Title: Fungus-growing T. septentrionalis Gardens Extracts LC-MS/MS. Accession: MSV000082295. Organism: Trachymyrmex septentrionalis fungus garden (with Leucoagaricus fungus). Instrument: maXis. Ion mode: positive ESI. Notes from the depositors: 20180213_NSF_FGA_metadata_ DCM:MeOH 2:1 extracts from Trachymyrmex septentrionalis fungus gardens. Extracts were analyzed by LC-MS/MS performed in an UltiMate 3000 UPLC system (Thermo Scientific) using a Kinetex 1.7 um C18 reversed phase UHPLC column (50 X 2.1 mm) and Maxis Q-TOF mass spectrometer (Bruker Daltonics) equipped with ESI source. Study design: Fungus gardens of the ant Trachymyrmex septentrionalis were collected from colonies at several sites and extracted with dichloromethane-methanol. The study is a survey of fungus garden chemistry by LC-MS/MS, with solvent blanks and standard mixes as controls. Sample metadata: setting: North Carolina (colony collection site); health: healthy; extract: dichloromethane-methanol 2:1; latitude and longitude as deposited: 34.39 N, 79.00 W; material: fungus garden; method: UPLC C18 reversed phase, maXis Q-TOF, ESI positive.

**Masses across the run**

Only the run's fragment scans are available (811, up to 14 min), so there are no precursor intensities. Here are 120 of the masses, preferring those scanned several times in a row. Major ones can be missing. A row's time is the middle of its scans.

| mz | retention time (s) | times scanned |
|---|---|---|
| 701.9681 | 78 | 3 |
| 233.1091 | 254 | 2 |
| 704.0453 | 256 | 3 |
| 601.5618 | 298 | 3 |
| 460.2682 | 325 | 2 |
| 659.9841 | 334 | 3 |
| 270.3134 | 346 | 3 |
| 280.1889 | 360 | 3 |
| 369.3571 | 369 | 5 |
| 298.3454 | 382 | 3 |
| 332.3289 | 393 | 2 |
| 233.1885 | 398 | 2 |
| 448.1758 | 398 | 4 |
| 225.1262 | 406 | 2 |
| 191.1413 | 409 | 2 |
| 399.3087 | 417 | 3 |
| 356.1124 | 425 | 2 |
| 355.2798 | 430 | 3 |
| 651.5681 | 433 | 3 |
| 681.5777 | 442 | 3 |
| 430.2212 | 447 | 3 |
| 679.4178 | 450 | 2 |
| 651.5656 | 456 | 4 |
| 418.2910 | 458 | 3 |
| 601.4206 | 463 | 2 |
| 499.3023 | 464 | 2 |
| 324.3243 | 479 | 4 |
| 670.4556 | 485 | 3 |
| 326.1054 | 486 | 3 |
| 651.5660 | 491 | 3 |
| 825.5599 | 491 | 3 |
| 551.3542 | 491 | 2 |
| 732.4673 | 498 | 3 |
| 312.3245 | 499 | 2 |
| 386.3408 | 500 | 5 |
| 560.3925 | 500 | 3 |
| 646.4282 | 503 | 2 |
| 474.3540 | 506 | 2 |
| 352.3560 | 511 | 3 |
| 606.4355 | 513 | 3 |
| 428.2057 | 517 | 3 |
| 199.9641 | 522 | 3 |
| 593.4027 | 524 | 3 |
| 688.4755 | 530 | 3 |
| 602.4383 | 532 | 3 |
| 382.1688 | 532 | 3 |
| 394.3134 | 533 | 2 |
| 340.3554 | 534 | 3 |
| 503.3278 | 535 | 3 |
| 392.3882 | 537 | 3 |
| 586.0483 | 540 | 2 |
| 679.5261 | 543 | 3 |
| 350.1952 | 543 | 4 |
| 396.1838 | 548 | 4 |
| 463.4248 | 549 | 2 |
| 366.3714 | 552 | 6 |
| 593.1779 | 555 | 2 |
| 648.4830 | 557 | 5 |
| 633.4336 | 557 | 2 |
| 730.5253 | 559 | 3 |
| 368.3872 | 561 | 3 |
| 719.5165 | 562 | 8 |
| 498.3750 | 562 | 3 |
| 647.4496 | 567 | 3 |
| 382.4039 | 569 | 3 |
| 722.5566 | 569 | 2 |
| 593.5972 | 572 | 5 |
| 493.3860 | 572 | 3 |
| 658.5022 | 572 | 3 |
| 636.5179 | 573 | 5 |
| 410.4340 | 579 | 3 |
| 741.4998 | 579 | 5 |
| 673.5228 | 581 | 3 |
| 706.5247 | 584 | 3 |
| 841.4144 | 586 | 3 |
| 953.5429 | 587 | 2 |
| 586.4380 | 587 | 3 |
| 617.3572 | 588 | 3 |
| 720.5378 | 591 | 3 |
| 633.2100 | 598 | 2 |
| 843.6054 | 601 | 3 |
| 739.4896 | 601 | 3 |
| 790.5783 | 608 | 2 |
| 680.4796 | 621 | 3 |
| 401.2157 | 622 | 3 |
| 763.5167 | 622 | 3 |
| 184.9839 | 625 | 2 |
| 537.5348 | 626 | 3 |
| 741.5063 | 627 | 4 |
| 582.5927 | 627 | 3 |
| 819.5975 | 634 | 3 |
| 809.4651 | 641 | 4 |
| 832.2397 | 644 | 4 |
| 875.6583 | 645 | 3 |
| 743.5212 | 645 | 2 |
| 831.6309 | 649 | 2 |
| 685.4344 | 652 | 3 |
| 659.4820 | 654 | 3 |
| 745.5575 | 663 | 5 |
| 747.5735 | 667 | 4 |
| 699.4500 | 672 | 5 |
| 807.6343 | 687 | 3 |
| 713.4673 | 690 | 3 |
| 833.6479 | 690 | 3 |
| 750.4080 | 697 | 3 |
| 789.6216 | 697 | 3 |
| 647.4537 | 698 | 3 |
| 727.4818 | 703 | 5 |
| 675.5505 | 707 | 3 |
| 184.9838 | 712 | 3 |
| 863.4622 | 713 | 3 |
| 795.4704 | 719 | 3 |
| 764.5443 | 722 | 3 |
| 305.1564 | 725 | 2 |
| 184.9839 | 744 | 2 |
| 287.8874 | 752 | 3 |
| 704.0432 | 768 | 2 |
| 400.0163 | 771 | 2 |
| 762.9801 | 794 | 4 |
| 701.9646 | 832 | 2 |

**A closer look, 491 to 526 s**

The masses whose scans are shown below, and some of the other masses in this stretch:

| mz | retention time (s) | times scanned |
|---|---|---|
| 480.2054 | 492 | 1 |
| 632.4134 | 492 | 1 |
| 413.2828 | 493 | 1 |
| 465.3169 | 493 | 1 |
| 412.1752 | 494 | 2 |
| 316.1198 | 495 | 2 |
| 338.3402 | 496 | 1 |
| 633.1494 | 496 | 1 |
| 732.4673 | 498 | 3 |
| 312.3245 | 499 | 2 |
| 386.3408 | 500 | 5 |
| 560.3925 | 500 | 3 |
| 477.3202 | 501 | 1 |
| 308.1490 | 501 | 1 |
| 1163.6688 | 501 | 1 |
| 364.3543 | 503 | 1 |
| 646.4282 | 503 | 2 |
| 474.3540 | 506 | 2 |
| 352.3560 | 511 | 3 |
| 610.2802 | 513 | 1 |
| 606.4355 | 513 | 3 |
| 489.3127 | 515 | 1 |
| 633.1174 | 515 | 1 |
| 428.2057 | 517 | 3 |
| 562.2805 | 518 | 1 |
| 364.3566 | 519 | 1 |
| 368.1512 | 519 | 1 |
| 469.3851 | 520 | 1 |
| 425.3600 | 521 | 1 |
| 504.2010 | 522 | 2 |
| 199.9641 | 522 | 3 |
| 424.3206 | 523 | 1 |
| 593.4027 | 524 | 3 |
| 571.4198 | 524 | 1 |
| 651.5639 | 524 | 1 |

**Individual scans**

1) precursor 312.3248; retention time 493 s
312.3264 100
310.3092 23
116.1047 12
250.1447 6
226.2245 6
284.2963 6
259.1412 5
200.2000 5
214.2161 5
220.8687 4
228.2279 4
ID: Best ion formula, uncertain: C20H42NO+.

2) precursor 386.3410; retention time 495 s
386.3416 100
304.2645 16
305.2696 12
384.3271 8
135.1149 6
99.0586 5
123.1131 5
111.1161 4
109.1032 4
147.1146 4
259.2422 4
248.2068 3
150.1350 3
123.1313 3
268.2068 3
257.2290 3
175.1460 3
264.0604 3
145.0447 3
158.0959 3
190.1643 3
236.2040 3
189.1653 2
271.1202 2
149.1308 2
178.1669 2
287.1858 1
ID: Best ion formula, uncertain: C26H44NO+.

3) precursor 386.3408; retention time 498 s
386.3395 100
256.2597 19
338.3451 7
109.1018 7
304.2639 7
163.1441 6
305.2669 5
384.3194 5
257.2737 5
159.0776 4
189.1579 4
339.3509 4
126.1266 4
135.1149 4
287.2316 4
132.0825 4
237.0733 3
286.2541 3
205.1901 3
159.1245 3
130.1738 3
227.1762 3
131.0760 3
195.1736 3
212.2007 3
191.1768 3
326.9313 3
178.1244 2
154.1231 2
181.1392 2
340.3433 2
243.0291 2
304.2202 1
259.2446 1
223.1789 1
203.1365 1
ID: Best ion formula, uncertain: C26H44NO+. A better scan would help confirm this.

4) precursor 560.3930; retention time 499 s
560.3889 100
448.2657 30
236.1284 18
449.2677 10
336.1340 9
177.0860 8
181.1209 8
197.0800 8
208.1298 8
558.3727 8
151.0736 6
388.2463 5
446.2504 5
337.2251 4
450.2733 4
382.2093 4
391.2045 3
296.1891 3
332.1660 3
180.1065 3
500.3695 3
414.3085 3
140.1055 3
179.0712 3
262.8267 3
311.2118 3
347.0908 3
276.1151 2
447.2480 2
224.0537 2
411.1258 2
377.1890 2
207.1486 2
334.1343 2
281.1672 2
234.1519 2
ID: C31H55NNaO6+; most likely C31H55NO6 as [M+Na]+. No structure assigned. A better scan would help confirm this.
Peak assignments:
  140.1055: C6H15NNaO+
  151.0736: C7H12NaO2+
  179.0712: C10H11O3+
  181.1209: C9H18NaO2+
  208.1298: C10H19NNaO2+
  224.0537: C8H11NNaO5+
  236.1284: C13H18NO3+
  388.2463: C21H35NNaO4+
  414.3085: C25H43NaO3+•
  446.2504: C23H37NNaO6+
  448.2657: C23H39NNaO6+
  500.3695: C29H51NNaO4+ loss of C2H4O2
  560.3889: precursor

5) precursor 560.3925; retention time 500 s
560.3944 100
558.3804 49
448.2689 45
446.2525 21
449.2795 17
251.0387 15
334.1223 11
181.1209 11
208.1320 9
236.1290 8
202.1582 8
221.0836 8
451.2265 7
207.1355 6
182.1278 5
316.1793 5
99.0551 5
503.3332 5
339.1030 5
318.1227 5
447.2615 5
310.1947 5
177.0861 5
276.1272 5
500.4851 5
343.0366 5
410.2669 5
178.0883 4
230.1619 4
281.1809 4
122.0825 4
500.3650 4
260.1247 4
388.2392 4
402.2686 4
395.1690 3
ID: C31H55NNaO6+; most likely C31H55NO6 as [M+Na]+. No structure assigned. A better scan would help confirm this.
Peak assignments:
  122.0825: C4H12NO3+
  181.1209: C9H18NaO2+
  207.1355: C11H20NaO2+
  236.1290: C13H18NO3+
  260.1247: C13H19NNaO3+
  446.2525: C23H37NNaO6+
  448.2689: C23H39NNaO6+
  503.3332: C28H48NaO6+ loss of C3H7N
  560.3944: precursor

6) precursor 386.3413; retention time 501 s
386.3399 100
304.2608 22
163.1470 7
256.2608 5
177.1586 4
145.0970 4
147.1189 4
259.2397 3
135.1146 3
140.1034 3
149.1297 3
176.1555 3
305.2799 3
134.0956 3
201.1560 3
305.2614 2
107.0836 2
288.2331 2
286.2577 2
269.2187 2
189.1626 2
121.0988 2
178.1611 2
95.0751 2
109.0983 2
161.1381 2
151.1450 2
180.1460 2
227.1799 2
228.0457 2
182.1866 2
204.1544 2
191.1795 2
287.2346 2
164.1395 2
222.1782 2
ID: Best ion formula, uncertain: C26H44NO+.

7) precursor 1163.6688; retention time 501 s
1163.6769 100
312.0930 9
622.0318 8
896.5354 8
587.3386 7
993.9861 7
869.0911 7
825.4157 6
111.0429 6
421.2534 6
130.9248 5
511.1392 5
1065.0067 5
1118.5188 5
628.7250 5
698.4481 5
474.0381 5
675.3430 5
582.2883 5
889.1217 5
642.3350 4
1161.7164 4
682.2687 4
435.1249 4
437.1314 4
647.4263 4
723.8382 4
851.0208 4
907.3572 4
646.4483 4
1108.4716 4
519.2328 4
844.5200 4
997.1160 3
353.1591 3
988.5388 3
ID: Best ion formula, uncertain: C60H100NaO20+. Another ion of the same compound would help confirm this.

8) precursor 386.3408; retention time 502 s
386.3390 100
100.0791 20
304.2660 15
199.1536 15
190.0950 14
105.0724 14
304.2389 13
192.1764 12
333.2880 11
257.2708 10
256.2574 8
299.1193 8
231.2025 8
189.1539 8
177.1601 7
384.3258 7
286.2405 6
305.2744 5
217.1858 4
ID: Best ion formula, uncertain: C26H44NO+. A better scan would help confirm this.

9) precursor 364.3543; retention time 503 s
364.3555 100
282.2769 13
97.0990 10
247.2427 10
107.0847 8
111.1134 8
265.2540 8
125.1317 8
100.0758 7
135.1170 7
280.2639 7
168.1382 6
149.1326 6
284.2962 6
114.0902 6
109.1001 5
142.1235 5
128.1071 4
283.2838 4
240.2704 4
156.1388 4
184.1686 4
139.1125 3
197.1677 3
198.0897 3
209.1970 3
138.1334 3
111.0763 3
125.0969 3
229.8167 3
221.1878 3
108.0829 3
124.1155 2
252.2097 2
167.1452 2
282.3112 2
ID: Low-mass fragments fit 149.1326 C11H17+, 142.1235 C8H16NO+, 139.1125 C9H15O+, 135.1170 C10H15+, 125.1317 C9H17+, 125.0969 C8H13O+. Formula: undetermined. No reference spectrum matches.

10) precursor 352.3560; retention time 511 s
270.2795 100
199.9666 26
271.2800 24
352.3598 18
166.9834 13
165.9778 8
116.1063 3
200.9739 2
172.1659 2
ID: [M+H]+ of C23H45NO; a weak lead is N-cyclohexylheptadecanamide, CCCCCCCCCCCCCCCCC(=O)NC1CCCCC1 or something close to it. A better scan would help confirm this.
Peak assignments:
  270.2795: C17H36NO+ loss of C6H10
  352.3598: precursor
Chance of each structure for C23H45NO [M+H]+:
  0.31 N-cyclohexylheptadecanamide, CCCCCCCCCCCCCCCCC(=O)NC1CCCCC1
  0.04 CCCCCCCCCCCCCCCC(=O)N(C)C1CCCCC1 (in silico)
  0.65 not listed

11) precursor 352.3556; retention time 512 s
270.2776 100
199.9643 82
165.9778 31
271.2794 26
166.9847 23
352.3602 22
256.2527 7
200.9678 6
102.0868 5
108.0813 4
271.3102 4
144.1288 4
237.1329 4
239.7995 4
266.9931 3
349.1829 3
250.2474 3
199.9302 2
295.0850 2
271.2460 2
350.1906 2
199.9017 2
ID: C23H46NO+; most likely C23H45NO as [M+H]+. No structure assigned. Much of the strong signal is not assigned to this ion.

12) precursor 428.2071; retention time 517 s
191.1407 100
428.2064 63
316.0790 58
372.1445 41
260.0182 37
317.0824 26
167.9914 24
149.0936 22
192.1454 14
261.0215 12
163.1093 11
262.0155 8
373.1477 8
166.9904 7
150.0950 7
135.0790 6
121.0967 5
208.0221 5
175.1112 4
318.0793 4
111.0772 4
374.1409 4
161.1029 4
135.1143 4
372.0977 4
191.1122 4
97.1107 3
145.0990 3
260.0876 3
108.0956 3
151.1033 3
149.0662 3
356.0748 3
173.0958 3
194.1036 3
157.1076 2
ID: Best ion formula, uncertain: C25H34NOS2+. A better scan would help confirm this. Much of the strong signal is not assigned to this ion.

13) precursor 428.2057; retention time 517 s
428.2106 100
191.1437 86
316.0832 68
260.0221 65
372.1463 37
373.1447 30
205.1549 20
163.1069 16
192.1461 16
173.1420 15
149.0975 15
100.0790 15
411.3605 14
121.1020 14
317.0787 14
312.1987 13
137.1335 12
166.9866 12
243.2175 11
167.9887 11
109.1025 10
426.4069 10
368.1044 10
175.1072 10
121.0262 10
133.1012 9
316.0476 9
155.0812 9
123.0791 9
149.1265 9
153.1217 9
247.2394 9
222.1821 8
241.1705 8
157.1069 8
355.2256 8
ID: C25H34NOS2+; most likely C25H33NOS2 as [M+H]+. No structure assigned. A better scan would help confirm this.
Peak assignments:
  109.1025: C8H13+
  121.1020: C9H13+
  133.1012: C10H13+
  137.1335: C10H17+
  166.9866: C7H5NS2+•
  191.1437: C13H19O+
  260.0221: C13H10NOS2+
  316.0832: C17H18NOS2+
  372.1463: C21H26NOS2+ loss of C4H8
  428.2106: precursor

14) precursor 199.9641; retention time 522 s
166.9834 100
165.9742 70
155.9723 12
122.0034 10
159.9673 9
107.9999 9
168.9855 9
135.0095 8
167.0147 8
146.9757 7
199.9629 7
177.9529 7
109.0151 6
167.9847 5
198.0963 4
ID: Best ion formula, uncertain: C7H6NS3+. A better scan would help confirm this. Much of the strong signal is not assigned to this ion.

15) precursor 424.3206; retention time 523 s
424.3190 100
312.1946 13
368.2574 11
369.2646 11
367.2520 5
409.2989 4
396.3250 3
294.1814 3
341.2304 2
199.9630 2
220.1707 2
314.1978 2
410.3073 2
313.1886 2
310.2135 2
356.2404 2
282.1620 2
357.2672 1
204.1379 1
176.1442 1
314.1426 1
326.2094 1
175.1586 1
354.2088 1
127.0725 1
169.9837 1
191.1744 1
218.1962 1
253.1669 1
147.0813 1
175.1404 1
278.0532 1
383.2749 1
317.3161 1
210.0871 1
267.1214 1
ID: Best ion formula, uncertain: C28H42NO2+.
Peak assignments:
  147.0813: C10H11O+
  176.1442: C12H18N+
  204.1379: C13H18NO+
  220.1707: C14H22NO+
  282.1620: C19H22O2+•
  312.1946: C20H26NO2+
  326.2094: C21H28NO2+ loss of C7H14
  357.2672: C23H35NO2+•
  367.2520: C24H33NO2+•
  368.2574: C24H34NO2+ loss of C4H8
  369.2646: C24H35NO2+•
  396.3250: C27H42NO+ loss of CO
  409.2989: C27H39NO2+•
  410.3073: C27H40NO2+ loss of CH2
  424.3190: precursor

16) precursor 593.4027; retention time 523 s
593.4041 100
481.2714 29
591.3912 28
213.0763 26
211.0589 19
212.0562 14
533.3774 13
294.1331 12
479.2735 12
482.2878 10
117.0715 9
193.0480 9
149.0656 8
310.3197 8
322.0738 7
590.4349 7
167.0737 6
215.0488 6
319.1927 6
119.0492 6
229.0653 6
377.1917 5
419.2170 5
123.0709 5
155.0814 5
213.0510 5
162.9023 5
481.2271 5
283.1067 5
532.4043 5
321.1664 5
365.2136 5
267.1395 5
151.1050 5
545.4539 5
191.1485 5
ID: Ion formula C32H58NaO8+; adduct and structure open. A better scan would help confirm this.

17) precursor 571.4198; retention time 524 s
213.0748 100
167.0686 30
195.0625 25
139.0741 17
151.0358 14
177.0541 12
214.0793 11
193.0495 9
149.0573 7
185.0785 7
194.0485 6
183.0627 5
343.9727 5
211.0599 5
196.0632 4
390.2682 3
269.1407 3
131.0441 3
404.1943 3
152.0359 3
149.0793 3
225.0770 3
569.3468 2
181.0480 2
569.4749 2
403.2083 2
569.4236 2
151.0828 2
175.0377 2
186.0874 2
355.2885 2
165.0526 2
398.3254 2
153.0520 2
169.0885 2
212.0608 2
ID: [M+H]+ of C32H58O8; best candidate, uncertain: tris(2-ethylhexyl) 2-acetyloxypropane-1,2,3-tricarboxylate, CCCCC(CC)COC(=O)CC(CC(=O)OCC(CC)CCCC)(OC(C)=O)C(=O)OCC(CC)CCCC. Another ion of the same compound would help confirm this.
Peak assignments:
  177.0541: C10H9O3+
  193.0495: C10H9O4+
  211.0599: C10H11O5+
  213.0748: C10H13O5+

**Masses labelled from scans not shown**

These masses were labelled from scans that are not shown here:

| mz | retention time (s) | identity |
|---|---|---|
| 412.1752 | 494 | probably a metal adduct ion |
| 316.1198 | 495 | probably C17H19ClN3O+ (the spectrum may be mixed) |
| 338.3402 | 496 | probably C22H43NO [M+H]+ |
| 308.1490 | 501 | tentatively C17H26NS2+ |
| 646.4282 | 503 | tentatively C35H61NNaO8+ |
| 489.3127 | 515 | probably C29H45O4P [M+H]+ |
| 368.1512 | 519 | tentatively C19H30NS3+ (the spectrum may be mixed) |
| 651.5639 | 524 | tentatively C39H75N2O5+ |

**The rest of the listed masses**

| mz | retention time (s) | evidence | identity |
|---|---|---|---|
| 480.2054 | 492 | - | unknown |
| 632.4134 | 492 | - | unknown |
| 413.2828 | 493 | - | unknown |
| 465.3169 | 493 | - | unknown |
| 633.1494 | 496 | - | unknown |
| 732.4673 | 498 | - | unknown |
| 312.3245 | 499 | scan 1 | tentatively C20H42NO+ |
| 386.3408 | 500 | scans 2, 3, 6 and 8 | tentatively C26H44NO+ |
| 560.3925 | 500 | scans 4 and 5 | probably C31H55NO6 [M+Na]+ |
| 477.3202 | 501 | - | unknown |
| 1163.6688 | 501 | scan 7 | tentatively C60H100NaO20+ |
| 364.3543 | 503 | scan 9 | unknown |
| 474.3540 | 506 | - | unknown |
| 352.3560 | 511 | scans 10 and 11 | tentatively N-cyclohexylheptadecanamide or an isomer, C23H45NO [M+H]+ |
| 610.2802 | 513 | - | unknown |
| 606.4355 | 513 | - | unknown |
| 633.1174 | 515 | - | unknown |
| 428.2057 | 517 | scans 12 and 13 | probably C25H33NOS2 [M+H]+ |
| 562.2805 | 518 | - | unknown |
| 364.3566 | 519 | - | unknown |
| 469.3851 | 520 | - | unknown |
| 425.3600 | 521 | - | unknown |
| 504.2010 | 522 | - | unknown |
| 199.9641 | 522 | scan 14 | tentatively C7H6NS3+ (the spectrum may be mixed) |
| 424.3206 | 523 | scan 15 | tentatively C28H42NO2+ |
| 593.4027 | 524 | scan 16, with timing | probably [M+Na]+ of the molecule that gives 571.4198 (C32H58O8), usually a lab contaminant |
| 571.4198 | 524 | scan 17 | tentatively tris(2-ethylhexyl) 2-acetyloxypropane-1,2,3-tricarboxylate, C32H58O8 [M+H]+, usually a lab contaminant |

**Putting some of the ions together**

- At 524 s, 2 masses probably come from one molecule, tentatively tris(2-ethylhexyl) 2-acetyloxypropane-1,2,3-tricarboxylate (C32H58O8), usually a lab contaminant: 571.4198 [M+H]+ and 593.4027 [M+Na]+.